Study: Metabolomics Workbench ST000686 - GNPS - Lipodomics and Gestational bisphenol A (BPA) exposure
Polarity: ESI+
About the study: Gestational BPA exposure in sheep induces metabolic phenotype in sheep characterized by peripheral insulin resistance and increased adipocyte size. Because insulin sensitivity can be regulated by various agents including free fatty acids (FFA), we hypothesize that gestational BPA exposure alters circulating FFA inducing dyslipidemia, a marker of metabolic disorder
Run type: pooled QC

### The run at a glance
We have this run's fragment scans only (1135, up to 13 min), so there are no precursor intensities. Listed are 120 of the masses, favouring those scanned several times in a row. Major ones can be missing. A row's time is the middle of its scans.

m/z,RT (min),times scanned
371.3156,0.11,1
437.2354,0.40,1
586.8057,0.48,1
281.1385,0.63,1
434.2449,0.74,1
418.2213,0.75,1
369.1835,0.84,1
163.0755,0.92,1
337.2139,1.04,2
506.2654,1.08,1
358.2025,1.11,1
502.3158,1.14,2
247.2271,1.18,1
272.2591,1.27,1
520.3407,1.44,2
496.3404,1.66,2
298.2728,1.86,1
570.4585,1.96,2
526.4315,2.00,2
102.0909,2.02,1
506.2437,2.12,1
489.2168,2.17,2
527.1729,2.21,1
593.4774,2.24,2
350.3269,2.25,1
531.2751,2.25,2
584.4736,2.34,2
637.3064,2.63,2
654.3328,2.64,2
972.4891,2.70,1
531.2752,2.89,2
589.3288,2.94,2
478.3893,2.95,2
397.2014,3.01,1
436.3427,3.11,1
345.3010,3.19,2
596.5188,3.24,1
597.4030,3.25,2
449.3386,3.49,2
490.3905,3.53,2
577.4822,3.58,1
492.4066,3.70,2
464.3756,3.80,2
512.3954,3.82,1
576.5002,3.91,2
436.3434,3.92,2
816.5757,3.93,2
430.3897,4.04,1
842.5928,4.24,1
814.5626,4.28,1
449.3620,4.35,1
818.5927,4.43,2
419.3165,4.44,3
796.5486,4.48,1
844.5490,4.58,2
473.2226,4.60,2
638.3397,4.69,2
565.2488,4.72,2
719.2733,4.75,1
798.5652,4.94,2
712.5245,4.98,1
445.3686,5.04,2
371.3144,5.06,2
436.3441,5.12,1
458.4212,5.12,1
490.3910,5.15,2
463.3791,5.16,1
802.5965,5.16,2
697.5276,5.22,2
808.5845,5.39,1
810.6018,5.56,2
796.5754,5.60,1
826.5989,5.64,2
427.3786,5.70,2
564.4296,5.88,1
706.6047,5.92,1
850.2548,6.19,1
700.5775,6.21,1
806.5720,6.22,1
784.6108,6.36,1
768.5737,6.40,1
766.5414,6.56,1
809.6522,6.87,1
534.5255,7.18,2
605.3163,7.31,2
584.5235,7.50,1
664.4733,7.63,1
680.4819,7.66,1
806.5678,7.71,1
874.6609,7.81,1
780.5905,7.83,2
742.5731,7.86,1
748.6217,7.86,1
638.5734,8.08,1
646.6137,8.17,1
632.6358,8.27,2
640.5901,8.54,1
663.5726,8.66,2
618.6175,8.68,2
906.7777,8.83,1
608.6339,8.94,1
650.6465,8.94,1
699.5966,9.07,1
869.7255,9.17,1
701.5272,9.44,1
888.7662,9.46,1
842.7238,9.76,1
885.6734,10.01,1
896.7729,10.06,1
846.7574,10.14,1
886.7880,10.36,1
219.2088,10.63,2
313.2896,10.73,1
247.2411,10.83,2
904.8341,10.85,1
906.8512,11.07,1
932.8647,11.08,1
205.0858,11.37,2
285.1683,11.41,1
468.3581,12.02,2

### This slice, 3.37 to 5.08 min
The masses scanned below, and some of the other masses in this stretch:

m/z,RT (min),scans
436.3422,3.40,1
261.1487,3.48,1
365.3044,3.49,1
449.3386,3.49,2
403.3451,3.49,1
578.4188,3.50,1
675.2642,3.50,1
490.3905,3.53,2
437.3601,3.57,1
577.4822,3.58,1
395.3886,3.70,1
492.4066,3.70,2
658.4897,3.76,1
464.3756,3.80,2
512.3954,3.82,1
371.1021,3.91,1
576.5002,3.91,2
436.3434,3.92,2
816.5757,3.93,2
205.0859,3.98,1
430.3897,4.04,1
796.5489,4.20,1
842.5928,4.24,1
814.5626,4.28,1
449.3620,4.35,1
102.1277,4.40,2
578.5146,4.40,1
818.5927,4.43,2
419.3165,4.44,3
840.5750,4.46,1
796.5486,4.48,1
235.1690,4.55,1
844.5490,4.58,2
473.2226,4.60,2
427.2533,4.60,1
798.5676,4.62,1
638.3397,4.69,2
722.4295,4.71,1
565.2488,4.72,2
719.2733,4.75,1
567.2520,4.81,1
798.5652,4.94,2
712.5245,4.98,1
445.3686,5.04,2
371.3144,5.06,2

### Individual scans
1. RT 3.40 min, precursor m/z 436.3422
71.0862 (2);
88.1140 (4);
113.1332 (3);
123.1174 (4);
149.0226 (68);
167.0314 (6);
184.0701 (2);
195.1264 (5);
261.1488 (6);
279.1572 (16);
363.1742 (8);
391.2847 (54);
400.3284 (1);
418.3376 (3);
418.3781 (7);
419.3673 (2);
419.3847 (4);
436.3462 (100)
Neutral losses: C2H7N to 391.2847. Fragments with one fitting formula: 123.1174 C9H15+, 113.1332 C8H17+.

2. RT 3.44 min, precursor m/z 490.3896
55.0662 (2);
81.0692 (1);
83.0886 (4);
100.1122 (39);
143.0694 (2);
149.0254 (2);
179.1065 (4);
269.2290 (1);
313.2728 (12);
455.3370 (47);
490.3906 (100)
C30H52NO4+; most likely C30H51NO4 as [M+H]+. No structure assigned.
Peak formulas, by exact mass:
- 490.3906 C30H52NO4+ (precursor)
- 313.2728 C19H37O3+
- 179.1065 C11H15O2+
- 100.1122 C6H14N+

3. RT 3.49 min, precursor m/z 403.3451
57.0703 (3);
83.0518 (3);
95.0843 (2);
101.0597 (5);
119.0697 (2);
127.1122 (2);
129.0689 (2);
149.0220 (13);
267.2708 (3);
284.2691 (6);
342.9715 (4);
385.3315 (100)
C23H47O5+; most likely C23H46O5 as [M+H]+. No structure assigned. Likely class: Fatty Acyls.
Structure candidates for C23H46O5 [M+H]+, most likely first:
- 16% [3-hydroxy-2,2-bis(hydroxymethyl)propyl] octadecanoate, CCCCCCCCCCCCCCCCCC(=O)OCC(CO)(CO)CO
- 4% CC(CCC(C(=O)OCC(CO)(CO)CO)C(C)CC(C)(C)C)CC(C)(C)C
- 80% none of these
Peak formulas, by exact mass:
- 385.3315 C23H45O4+ (H2O lost)
- 101.0597 C5H9O2+

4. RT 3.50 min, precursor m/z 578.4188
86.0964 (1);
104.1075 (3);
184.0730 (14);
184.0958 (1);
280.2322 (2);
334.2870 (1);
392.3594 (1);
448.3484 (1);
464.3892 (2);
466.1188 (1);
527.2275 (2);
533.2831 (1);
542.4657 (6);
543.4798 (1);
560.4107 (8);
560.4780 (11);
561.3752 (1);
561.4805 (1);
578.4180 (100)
LPC 22:1, C30H60NO7P, [M+H]+; lysophosphatidylcholine by its class-specific fragments.
Peak formulas, by exact mass:
- 578.4180 C30H61NO7P+ (precursor)
- 184.0958 C9H14NO3+
- 184.0730 C5H15NO4P+
- 104.1075 C5H14NO+

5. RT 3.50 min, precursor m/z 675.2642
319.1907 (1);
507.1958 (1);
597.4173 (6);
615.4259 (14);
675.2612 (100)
Best ion formula, uncertain: C32H44NaO14+.

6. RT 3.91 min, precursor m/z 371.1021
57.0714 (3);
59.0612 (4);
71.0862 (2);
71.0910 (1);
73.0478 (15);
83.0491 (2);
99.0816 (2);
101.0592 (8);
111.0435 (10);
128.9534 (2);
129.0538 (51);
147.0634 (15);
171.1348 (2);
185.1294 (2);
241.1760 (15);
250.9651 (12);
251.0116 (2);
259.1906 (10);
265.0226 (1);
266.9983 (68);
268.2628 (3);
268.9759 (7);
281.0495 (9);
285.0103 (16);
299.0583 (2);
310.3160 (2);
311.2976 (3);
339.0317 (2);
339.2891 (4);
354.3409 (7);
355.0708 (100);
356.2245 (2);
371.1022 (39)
Reads as siloxane background ion.

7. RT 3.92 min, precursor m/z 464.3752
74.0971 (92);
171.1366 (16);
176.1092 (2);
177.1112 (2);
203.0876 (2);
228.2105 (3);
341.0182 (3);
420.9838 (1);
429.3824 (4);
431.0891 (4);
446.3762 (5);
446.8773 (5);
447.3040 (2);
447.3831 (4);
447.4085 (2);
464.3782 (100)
Tentative formulas, best first: C28H50NO4+ 0.56. If right, neutral C28H49NO4, [M+H]+. If C28H50NO4+: assigned ions: 171.1366 C10H19O2+, 74.0971 C4H12N+.

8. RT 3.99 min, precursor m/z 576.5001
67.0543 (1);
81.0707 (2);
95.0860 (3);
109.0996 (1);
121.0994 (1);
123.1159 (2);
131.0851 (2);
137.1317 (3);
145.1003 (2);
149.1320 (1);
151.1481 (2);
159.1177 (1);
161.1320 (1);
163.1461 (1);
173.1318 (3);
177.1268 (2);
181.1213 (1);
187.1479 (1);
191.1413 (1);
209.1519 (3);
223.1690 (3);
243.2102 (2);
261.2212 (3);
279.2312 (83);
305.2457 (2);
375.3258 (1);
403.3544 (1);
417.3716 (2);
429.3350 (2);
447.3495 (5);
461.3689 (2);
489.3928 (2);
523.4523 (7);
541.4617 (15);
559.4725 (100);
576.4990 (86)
C36H66NO4+; most likely C36H62O4 as [M+NH4]+. No structure assigned. Likely class: Fatty Acyls.
Peak formulas, by exact mass:
- 576.4990 C36H66NO4+ (precursor)
- 559.4725 C36H63O4+ (NH3 lost)
- 541.4617 C36H61O3+ (H2O + NH3 lost)
- 523.4523 C36H59O2+ (2 H2O + NH3 lost)
- 279.2312 C18H31O2+

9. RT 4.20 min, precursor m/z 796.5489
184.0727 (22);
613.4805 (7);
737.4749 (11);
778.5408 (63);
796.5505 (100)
Best ion formula, uncertain: C44H79NO9P+.
Peak formulas, by exact mass:
- 796.5505 C44H79NO9P+ (precursor)
- 778.5408 C44H77NO8P+ (H2O lost)
- 737.4749 C41H70O9P+ (C3H9N lost)
- 184.0727 C5H15NO4P+

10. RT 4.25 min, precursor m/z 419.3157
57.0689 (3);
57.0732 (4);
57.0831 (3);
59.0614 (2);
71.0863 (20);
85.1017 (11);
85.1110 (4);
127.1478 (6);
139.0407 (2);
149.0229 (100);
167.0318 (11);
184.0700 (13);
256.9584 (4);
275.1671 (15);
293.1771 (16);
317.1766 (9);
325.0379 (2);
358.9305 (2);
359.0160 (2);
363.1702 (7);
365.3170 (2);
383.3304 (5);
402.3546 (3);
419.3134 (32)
Best ion formula, uncertain: C26H43O4+. This scan alone may not settle the call.
Structure candidates for C26H42O4 [M+H]+, most likely first:
- 17% Diisononyl phthalate, CC(C)CCCCCCOC(=O)c1ccccc1C(=O)OCCCCCCC(C)C
- 4% bis(3,4,4-trimethylhexyl) benzene-1,2-dicarboxylate, CCC(C)(C)C(C)CCOC(=O)c1ccccc1C(=O)OCCC(C)C(C)(C)CC
- 79% none of these
Peak formulas, by exact mass:
- 419.3134 C26H43O4+ (precursor)
- 149.0229 C8H5O3+
- 127.1478 C9H19+
- 85.1017 C6H13+
- 71.0863 C5H11+

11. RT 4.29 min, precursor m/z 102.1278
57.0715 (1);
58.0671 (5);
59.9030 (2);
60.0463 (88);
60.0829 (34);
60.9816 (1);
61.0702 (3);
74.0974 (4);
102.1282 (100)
Best ion formula, uncertain: C6H16N+.

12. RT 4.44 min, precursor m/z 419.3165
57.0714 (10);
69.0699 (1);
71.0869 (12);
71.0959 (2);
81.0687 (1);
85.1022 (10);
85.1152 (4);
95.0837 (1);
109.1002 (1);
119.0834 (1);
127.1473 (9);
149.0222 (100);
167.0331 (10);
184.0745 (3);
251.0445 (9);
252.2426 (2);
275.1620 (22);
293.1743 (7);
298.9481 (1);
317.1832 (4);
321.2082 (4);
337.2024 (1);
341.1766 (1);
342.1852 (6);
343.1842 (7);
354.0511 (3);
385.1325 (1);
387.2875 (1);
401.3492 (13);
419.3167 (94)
[M+H]+ of C26H42O4; probably Diisononyl phthalate, CC(C)CCCCCCOC(=O)c1ccccc1C(=O)OCCCCCCC(C)C or a near isomer.
Peak formulas, by exact mass:
- 419.3167 C26H43O4+ (precursor)
- 293.1743 C17H25O4+
- 275.1620 C17H23O3+
- 167.0331 C8H7O4+
- 149.0222 C8H5O3+
- 127.1473 C9H19+
- 85.1022 C6H13+

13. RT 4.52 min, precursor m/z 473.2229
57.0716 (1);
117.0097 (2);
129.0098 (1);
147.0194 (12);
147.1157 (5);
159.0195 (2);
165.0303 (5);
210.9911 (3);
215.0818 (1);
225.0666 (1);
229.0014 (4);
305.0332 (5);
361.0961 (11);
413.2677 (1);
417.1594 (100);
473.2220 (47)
Neutral losses: C4H8 to 417.1594. Tentative formulas, best first: C23H39O6P2+ 0.25.

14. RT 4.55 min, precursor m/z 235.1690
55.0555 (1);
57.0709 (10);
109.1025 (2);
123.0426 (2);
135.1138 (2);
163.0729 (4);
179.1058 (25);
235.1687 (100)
[M+H]+ of C15H22O2; a weak lead is 3,5-Ditert-butyl-4-hydroxybenzaldehyde, CC(C)(C)c1cc(C=O)cc(C(C)(C)C)c1O or something close to it.
Structure candidates for C15H22O2 [M+H]+, most likely first:
- 43% 3,5-Ditert-butyl-4-hydroxybenzaldehyde, CC(C)(C)c1cc(C=O)cc(C(C)(C)C)c1O
- 6% 3,5-Di-tert-butylsalicylaldehyde, CC(C)(C)c1cc(C=O)c(O)c(C(C)(C)C)c1
- 51% none of these
Peak formulas, by exact mass:
- 235.1687 C15H23O2+ (precursor)
- 179.1058 C11H15O2+ (C4H8 lost)
- 123.0426 C7H7O2+
- 57.0709 C4H9+

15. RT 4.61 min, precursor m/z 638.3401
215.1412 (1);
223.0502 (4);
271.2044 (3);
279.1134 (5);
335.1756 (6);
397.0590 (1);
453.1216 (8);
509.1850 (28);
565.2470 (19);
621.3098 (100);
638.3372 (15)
Best ion formula, uncertain: C33H54NO7P2+.
Structure candidates for C33H50O7P2 [M+NH4]+, most likely first:
- 39% CC(C)(C)c1ccc(OP2OCC3(CO2)COP(=O)(Oc2ccc(C(C)(C)C)cc2C(C)(C)C)OC3)c(C(C)(C)C)c1
- 61% none of these
Peak formulas, by exact mass:
- 638.3372 C33H54NO7P2+ (precursor)
- 621.3098 C33H51O7P2+ (NH3 lost)
- 565.2470 C29H43O7P2+ (C4H11N lost)
- 509.1850 C25H35O7P2+
- 453.1216 C21H27O7P2+

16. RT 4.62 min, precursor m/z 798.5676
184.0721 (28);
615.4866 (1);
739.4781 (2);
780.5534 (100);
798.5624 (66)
Best ion formula, uncertain: C44H81NO9P+.
Peak formulas, by exact mass:
- 798.5624 C44H81NO9P+ (precursor)
- 780.5534 C44H79NO8P+ (H2O lost)
- 184.0721 C5H15NO4P+

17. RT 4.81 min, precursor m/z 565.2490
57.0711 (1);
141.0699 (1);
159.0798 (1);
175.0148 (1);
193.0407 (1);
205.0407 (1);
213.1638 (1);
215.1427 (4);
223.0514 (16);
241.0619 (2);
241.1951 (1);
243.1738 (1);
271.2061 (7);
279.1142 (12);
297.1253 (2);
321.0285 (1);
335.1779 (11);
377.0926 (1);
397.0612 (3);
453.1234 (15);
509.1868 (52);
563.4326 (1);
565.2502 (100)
Best ion formula, uncertain: C29H43O7P2+.
Peak formulas, by exact mass:
- 565.2502 C29H43O7P2+ (precursor)
- 509.1868 C25H35O7P2+ (C4H8 lost)
- 453.1234 C21H27O7P2+
- 397.0612 C17H19O7P2+
- 271.2061 C19H27O+
- 223.0514 C11H12O3P+
- 215.1427 C15H19O+

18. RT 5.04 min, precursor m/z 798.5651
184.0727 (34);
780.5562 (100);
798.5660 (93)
C44H81NO9P+; most likely C44H80NO9P as [M+H]+. No structure assigned. Likely class: Glycerophospholipids.
Peak formulas, by exact mass:
- 798.5660 C44H81NO9P+ (precursor)
- 780.5562 C44H79NO8P+ (H2O lost)
- 184.0727 C5H15NO4P+

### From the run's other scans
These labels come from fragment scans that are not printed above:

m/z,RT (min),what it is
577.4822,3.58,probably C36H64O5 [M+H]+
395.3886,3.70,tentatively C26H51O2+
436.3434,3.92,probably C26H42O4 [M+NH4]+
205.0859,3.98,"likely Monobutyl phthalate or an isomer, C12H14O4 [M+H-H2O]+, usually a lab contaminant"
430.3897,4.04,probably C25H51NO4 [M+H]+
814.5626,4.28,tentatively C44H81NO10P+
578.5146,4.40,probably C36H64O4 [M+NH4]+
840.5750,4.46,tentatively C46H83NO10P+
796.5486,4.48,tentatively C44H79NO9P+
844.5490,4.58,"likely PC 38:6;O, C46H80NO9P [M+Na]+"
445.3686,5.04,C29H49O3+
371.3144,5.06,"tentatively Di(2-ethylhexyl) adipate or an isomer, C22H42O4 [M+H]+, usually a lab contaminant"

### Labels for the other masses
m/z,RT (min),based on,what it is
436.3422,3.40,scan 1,unassigned
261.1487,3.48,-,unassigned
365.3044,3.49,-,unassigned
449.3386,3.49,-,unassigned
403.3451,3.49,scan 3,probably C23H46O5 [M+H]+
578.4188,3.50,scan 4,"LPC 22:1, C30H60NO7P [M+H]+"
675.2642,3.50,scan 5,tentatively C32H44NaO14+
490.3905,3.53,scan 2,probably C30H51NO4 [M+H]+
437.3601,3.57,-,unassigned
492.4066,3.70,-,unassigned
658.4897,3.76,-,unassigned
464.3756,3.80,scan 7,unassigned
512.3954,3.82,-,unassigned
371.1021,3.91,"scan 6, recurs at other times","probably a siloxane background ion (perhaps background, or a peak's tail)"
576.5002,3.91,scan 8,probably C36H62O4 [M+NH4]+
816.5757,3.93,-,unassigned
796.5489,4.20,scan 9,tentatively C44H79NO9P+
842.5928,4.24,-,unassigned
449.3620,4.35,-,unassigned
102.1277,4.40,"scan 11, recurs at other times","tentatively C6H16N+ (perhaps background, or a peak's tail)"
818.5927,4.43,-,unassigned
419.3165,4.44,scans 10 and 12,"likely Diisononyl phthalate or an isomer, C26H42O4 [M+H]+, usually a lab contaminant"
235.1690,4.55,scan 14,"tentatively 3,5-Ditert-butyl-4-hydroxybenzaldehyde or an isomer, C15H22O2 [M+H]+, usually a lab contaminant"
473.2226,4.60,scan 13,unassigned
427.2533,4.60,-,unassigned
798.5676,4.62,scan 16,tentatively C44H81NO9P+
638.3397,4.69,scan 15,tentatively C33H54NO7P2+
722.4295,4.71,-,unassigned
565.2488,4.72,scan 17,tentatively C29H43O7P2+
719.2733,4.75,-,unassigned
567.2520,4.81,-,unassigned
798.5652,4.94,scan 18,probably C44H80NO9P [M+H]+
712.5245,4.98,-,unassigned